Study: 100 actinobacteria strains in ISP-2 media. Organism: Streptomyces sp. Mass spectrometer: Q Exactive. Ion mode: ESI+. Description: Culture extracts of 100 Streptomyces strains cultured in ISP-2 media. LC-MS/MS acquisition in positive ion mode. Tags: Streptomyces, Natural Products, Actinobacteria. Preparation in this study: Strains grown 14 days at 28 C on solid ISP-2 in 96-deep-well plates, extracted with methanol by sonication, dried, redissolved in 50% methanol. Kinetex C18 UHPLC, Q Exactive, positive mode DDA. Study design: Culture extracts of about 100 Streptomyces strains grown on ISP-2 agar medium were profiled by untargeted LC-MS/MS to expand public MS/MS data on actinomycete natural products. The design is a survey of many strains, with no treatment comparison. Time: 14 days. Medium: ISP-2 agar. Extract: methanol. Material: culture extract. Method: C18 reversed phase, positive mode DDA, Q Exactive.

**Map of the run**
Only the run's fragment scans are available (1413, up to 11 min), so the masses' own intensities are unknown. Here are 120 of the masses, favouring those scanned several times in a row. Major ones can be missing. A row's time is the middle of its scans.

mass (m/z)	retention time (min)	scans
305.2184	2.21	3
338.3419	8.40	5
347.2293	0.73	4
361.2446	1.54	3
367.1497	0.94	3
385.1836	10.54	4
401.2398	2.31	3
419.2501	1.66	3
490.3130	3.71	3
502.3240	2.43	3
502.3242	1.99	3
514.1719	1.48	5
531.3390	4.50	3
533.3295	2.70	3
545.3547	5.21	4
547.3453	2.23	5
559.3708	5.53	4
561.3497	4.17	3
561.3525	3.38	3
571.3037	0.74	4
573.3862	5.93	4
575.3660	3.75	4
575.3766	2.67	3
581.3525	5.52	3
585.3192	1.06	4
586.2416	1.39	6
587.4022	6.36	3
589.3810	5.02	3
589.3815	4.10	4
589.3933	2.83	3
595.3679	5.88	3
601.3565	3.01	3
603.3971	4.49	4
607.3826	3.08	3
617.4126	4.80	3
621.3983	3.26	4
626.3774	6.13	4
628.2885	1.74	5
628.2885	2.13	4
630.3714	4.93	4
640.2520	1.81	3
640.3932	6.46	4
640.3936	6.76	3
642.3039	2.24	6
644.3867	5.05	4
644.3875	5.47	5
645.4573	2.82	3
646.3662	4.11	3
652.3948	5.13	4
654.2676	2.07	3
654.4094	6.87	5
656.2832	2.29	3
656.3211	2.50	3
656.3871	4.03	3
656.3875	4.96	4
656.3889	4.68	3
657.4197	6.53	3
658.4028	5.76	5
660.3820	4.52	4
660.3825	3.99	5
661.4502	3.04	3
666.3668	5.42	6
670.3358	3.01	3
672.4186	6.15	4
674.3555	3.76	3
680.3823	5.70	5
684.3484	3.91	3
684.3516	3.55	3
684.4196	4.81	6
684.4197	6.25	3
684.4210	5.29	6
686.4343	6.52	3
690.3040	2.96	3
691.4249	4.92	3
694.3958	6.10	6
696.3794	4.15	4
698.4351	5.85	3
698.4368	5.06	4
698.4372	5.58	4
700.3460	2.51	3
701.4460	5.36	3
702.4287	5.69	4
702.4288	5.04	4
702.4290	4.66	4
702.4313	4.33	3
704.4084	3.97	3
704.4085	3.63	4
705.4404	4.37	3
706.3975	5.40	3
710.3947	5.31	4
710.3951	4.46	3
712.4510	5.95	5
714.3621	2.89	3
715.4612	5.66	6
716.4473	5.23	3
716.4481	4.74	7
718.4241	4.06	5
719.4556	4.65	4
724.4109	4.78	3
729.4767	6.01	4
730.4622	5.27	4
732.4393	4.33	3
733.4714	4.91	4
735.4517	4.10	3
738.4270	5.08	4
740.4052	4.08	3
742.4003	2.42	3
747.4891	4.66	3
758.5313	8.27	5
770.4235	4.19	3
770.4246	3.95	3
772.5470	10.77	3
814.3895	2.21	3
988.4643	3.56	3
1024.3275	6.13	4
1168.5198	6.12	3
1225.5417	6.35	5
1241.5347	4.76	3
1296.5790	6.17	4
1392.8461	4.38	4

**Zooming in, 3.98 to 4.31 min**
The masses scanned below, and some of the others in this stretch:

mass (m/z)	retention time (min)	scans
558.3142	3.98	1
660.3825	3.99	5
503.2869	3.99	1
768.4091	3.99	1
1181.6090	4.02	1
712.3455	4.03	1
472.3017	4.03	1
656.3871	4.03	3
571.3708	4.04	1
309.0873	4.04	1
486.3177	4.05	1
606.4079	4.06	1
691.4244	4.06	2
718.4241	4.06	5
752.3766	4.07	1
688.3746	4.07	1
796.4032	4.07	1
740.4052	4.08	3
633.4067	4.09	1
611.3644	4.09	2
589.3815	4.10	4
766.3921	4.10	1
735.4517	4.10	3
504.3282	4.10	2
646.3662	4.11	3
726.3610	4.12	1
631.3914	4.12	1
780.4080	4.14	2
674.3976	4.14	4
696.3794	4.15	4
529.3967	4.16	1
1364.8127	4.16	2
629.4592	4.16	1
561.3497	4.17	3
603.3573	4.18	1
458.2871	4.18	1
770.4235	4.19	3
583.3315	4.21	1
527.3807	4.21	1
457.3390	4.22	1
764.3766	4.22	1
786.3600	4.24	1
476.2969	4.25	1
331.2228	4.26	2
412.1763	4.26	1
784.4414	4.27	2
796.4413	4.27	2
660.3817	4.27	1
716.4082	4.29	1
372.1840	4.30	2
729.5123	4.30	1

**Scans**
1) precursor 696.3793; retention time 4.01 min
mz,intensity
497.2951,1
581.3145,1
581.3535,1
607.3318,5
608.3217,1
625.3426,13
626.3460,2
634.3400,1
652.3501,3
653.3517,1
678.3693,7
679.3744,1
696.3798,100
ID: Ion C31H55N5NaO11+, likely [M+Na]+ of C31H55N5O11; structure open. Another ion of the same compound would help confirm this.
Peak formulas, by exact mass: 581.3145 C26H46N4NaO9+ | 634.3400 C29H49N5NaO9+ | 652.3501 C29H51N5NaO10+ | 678.3693 C31H53N5NaO10+ | 696.3798 precursor

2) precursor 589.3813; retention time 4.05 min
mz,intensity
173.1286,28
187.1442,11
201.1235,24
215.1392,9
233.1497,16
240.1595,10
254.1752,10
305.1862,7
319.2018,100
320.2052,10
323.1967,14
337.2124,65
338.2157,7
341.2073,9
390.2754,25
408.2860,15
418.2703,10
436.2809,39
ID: Fragments with one fitting formula: 173.1286 C8H17N2O2+. Tentative formulas, best first: C28H53N4O9+, score 0.11.

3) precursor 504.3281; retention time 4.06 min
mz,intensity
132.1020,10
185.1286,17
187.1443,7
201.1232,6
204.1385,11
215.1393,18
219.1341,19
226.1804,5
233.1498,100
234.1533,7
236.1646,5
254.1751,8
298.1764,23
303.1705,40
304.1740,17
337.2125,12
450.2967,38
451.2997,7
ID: Ion C24H46N3O8+, likely [M+H]+ of C24H45N3O8; structure open.
Peak formulas, by exact mass: 132.1020 C6H14NO2+ | 185.1286 C9H17N2O2+ | 187.1443 C9H19N2O2+ | 204.1385 C13H18NO+ | 215.1393 C10H19N2O3+ | 219.1341 C9H19N2O4+ | 226.1804 C13H24NO2+ | 233.1498 C10H21N2O4+ | 236.1646 C14H22NO2+ | 254.1751 C14H24NO3+ | 298.1764 C14H24N3O4+ | 450.2967 C24H40N3O5+

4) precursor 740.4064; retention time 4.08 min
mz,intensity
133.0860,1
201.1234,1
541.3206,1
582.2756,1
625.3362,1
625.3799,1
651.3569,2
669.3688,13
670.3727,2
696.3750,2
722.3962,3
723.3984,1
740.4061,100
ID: Best formula C45H52F3N3O3 as [M+H]+; not identified further.
Peak formulas, by exact mass: 582.2756 C36H35F3N3O+ | 696.3750 C43H49F3N3O2+ | 722.3962 C45H51F3N3O2+ | 740.4061 precursor

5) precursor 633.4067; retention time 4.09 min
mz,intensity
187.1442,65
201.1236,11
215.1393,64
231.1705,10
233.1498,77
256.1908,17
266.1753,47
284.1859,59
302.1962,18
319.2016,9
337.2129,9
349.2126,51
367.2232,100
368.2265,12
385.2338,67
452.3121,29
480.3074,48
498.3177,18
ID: Not annotated.

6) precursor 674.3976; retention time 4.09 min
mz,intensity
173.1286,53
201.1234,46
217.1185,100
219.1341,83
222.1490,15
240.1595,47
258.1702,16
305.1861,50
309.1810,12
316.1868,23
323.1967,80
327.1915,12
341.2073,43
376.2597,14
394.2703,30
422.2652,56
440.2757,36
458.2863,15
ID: Ion C31H56N5O11+, likely [M+H]+ of C31H55N5O11; structure open.
Peak formulas, by exact mass: 173.1286 C8H17N2O2+ | 217.1185 C9H17N2O4+ | 219.1341 C9H19N2O4+ | 222.1490 C13H20NO2+ | 240.1595 C13H22NO3+ | 305.1861 C17H25N2O3+ | 309.1810 C16H25N2O4+ | 316.1868 C14H26N3O5+ | 323.1967 C17H27N2O4+ | 327.1915 C16H27N2O5+ | 341.2073 C17H29N2O5+ | 376.2597 C21H34N3O3+ | 394.2703 C21H36N3O4+ | 422.2652 C22H36N3O5+ | 440.2757 C22H38N3O6+ | 458.2863 C22H40N3O7+

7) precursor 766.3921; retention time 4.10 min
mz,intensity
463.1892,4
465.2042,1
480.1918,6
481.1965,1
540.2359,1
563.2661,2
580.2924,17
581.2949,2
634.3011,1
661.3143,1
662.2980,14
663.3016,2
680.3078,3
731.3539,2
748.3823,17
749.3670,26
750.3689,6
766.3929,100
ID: Neutral losses: NH3 to 749.3670, H2O to 748.3823.

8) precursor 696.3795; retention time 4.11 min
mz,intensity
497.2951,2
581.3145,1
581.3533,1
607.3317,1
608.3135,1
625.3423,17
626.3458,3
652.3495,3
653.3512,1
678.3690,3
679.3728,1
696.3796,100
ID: Ion C31H55N5NaO11+, likely [M+Na]+ of C31H55N5O11; structure open. Another ion of the same compound would help confirm this.
Peak formulas, by exact mass: 581.3145 C26H46N4NaO9+ | 608.3135 C28H47N3NaO10+ | 652.3495 C29H51N5NaO10+ | 678.3690 C31H53N5NaO10+ | 696.3796 precursor

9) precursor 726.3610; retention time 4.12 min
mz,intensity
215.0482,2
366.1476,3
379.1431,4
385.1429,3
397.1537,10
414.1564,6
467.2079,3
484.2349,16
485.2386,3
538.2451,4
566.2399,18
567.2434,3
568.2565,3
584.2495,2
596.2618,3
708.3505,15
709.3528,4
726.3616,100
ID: Neutral losses: H2O to 708.3505. Tentative formulas, best first: C43H52NO9+, score 0.52; C38H52N3O11+, score 0.22. The first would be C43H51NO9 as [M+H]+. Under C43H52NO9+: assigned ions: 708.3505 C43H50NO8+, 596.2618 C36H38NO7+, 568.2565 C31H38NO9+, 566.2399 C31H36NO9+, 538.2451 C30H36NO8+, 484.2349 C27H34NO7+, 467.2079 C27H31O7+, 414.1564 C22H24NO7+, 385.1429 C25H21O4+, 366.1476 C25H20NO2+.

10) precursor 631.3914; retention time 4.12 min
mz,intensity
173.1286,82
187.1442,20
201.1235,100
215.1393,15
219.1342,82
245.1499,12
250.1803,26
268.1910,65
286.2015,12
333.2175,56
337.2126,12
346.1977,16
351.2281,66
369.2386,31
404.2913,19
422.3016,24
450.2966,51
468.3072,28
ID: Tentative formulas, best first: C30H55N4O10+, score 0.08.

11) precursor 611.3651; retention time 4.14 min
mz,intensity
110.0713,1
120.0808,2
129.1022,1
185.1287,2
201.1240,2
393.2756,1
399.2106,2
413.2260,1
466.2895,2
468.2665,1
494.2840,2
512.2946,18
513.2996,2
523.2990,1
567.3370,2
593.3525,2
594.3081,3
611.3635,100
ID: Ion formula probably C28H52N4NaO9+.
Peak formulas, by exact mass: 110.0713 C5H8N3+ | 120.0808 C8H10N+ | 129.1022 C6H13N2O+ | 185.1287 C9H17N2O2+ | 468.2665 C21H39N3NaO7+ | 593.3525 C28H50N4NaO8+ | 611.3635 precursor

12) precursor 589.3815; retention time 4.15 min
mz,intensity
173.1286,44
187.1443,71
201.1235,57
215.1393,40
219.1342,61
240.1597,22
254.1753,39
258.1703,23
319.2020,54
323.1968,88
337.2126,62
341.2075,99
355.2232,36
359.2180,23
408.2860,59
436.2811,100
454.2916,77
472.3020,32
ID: Tentative formulas, best first: C28H53N4O9+, score 0.16.

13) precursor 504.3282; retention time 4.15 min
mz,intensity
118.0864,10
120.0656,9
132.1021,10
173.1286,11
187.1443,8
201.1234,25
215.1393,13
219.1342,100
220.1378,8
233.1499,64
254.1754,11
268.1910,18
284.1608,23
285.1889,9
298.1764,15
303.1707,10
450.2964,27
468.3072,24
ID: Ion C24H46N3O8+, likely [M+H]+ of C24H45N3O8; structure open.
Peak formulas, by exact mass: 118.0864 C5H12NO2+ | 120.0656 C4H10NO3+ | 132.1021 C6H14NO2+ | 173.1286 C8H17N2O2+ | 187.1443 C9H19N2O2+ | 215.1393 C10H19N2O3+ | 219.1342 C9H19N2O4+ | 233.1499 C10H21N2O4+ | 254.1754 C14H24NO3+ | 268.1910 C15H26NO3+ | 284.1608 C13H22N3O4+ | 298.1764 C14H24N3O4+ | 450.2964 C24H40N3O5+ | 468.3072 C24H42N3O6+

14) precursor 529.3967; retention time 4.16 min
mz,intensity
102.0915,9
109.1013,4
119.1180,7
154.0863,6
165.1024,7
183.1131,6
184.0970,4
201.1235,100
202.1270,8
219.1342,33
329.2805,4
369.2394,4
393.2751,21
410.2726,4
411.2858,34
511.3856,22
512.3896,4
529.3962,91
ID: Ion formula probably C27H53N4O6+.
Peak formulas, by exact mass: 102.0915 C5H12NO+ | 119.1180 C5H15N2O+ | 154.0863 C8H12NO2+ | 165.1024 C9H13N2O+ | 183.1131 C9H15N2O2+ | 219.1342 C9H19N2O4+ | 329.2805 C18H37N2O3+ | 411.2858 C22H39N2O5+ | 511.3856 C27H51N4O5+ | 529.3962 precursor

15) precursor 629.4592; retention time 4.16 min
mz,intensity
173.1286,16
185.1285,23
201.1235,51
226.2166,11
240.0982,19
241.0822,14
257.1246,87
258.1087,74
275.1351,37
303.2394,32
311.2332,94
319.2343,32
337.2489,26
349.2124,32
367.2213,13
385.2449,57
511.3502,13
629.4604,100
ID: Fragments with one fitting formula: 173.1286 C8H17N2O2+. Tentative formulas, best first: C31H61N6O7+, score 0.48.

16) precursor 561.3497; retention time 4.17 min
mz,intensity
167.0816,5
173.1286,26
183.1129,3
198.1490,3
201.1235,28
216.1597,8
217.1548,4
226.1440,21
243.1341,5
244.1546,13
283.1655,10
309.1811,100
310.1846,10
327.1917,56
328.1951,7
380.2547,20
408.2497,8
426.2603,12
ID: Fragments with one fitting formula: 167.0816 C8H11N2O2+. Tentative formulas, best first: C26H49N4O9+, score 0.18.

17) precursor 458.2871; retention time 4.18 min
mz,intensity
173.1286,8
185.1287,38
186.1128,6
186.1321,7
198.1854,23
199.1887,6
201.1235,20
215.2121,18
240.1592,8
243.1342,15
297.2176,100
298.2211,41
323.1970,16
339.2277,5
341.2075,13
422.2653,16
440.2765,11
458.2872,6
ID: Ion formula probably C22H40N3O7+. Another ion of the same compound would help confirm this.
Peak formulas, by exact mass: 173.1286 C8H17N2O2+ | 185.1287 C9H17N2O2+ | 186.1128 C9H16NO3+ | 198.1854 C12H24NO+ | 215.2121 C12H27N2O+ | 240.1592 C13H22NO3+ | 243.1342 C11H19N2O4+ | 297.2176 C16H29N2O3+ | 323.1970 C17H27N2O4+ | 339.2277 C18H31N2O4+ | 341.2075 C17H29N2O5+ | 422.2653 C22H36N3O5+ | 440.2765 C22H38N3O6+ | 458.2872 precursor

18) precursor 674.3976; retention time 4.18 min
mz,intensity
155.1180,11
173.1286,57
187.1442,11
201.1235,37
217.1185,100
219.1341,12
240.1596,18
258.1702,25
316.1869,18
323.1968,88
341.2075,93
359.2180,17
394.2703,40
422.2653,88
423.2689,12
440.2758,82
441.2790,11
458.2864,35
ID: Ion C31H56N5O11+, likely [M+H]+ of C31H55N5O11; structure open.
Peak formulas, by exact mass: 155.1180 C8H15N2O+ | 173.1286 C8H17N2O2+ | 187.1442 C9H19N2O2+ | 217.1185 C9H17N2O4+ | 219.1341 C9H19N2O4+ | 240.1596 C13H22NO3+ | 316.1869 C14H26N3O5+ | 323.1968 C17H27N2O4+ | 341.2075 C17H29N2O5+ | 359.2180 C17H31N2O6+ | 394.2703 C21H36N3O4+ | 422.2653 C22H36N3O5+ | 440.2758 C22H38N3O6+ | 458.2864 C22H40N3O7+

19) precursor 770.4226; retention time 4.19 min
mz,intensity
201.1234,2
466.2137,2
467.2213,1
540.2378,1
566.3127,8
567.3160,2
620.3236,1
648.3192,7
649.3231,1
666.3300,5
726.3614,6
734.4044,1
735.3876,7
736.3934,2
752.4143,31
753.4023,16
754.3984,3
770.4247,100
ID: Neutral losses: H2O to 752.4143, H2O + NH3 to 735.3876.

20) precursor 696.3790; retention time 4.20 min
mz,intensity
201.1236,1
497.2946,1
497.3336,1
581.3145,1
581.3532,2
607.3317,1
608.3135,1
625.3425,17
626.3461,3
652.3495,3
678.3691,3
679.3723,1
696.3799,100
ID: Ion C31H55N5NaO11+, likely [M+Na]+ of C31H55N5O11; structure open. Another ion of the same compound would help confirm this.
Peak formulas, by exact mass: 581.3145 C26H46N4NaO9+ | 608.3135 C28H47N3NaO10+ | 652.3495 C29H51N5NaO10+ | 678.3691 C31H53N5NaO10+ | 696.3799 precursor

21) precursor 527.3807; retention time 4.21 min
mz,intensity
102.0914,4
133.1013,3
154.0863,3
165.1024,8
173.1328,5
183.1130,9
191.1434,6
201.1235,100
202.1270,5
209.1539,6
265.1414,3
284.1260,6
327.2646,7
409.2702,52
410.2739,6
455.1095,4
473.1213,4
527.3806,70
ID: Fragments with one fitting formula: 173.1328 C13H17+, 165.1024 C9H13N2O+. Tentative formulas, best first: C27H51N4O6+, score 0.25.

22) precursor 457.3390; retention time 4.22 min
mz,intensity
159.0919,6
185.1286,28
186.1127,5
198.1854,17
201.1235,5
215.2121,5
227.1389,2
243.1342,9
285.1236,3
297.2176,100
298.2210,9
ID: Ion formula probably C23H45N4O5+.
Peak formulas, by exact mass: 159.0919 C10H11N2+ | 185.1286 C9H17N2O2+ | 186.1127 C9H16NO3+ | 198.1854 C12H24NO+ | 215.2121 C12H27N2O+ | 243.1342 C11H19N2O4+ | 297.2176 C16H29N2O3+

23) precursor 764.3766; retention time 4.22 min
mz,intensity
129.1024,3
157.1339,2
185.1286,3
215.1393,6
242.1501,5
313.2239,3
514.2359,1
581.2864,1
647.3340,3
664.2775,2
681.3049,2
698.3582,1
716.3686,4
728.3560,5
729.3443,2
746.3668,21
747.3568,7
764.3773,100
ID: Neutral losses: H2O to 746.3668, 2 H2O to 728.3560. Fragments with one fitting formula: 157.1339 C8H17N2O+, 129.1024 C6H13N2O+.

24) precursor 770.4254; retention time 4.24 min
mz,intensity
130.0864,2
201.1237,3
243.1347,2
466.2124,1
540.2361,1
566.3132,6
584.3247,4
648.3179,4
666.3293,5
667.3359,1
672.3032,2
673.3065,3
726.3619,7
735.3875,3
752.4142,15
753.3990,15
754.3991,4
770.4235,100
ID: Neutral losses: NH3 to 753.3990, H2O to 752.4142, H2O + NH3 to 735.3875. Fragments with one fitting formula: 130.0864 C6H12NO2+.

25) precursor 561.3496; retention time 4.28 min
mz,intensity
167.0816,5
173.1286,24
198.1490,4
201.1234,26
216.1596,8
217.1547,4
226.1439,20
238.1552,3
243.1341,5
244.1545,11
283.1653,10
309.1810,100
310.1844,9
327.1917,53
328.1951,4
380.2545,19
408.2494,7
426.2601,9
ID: Fragments with one fitting formula: 167.0816 C8H11N2O2+. Tentative formulas, best first: C26H49N4O9+, score 0.17.

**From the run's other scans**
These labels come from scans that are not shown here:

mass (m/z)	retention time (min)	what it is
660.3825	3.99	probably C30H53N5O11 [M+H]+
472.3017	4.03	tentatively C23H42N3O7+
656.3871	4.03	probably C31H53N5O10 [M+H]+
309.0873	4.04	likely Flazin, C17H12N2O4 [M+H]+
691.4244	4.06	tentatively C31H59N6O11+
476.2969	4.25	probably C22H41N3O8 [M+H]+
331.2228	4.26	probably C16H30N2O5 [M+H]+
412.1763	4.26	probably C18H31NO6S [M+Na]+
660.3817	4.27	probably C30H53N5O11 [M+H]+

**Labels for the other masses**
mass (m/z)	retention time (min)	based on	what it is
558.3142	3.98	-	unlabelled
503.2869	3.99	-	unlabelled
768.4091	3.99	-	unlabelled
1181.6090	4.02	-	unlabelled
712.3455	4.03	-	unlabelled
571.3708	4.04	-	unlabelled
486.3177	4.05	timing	probably [M+H-H2O]+ of the molecule that gives 504.3282 (C24H45N3O8)
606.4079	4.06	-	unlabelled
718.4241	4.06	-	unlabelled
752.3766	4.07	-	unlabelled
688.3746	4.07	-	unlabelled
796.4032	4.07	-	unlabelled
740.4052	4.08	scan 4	probably C45H52F3N3O3 [M+H]+
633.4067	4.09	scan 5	unlabelled
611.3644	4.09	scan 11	tentatively C28H52N4NaO9+
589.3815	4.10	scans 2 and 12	unlabelled
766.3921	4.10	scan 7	unlabelled
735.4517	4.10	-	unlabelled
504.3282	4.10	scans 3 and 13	probably C24H45N3O8 [M+H]+
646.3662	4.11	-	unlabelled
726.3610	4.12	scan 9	unlabelled
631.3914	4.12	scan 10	unlabelled
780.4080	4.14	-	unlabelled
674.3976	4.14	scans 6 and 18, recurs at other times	probably C31H55N5O11 [M+H]+ (perhaps background, or a peak's tail)
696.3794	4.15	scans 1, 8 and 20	probably C31H55N5O11 [M+Na]+
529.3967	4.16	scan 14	tentatively C27H53N4O6+
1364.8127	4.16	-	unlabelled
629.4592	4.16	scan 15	unlabelled
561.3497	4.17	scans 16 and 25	unlabelled
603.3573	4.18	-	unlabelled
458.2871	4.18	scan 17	tentatively C22H40N3O7+
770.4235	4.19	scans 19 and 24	unlabelled
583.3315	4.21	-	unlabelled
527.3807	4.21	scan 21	unlabelled
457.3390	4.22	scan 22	tentatively C23H45N4O5+
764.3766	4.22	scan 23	unlabelled
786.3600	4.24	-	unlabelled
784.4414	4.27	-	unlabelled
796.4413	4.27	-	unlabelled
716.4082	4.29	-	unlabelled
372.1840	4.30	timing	probably [M+H-H2O]+ of the molecule that gives 412.1763 (C18H31NO6S)
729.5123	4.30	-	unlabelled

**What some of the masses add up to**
- At 4.10 min, 2 masses probably come from one molecule, C24H45N3O8: 504.3282 [M+H]+ and 486.3177 [M+H-H2O]+.
- At 4.26 min, 2 masses probably come from one molecule, C18H31NO6S: 412.1763 [M+Na]+ and 372.1840 [M+H-H2O]+.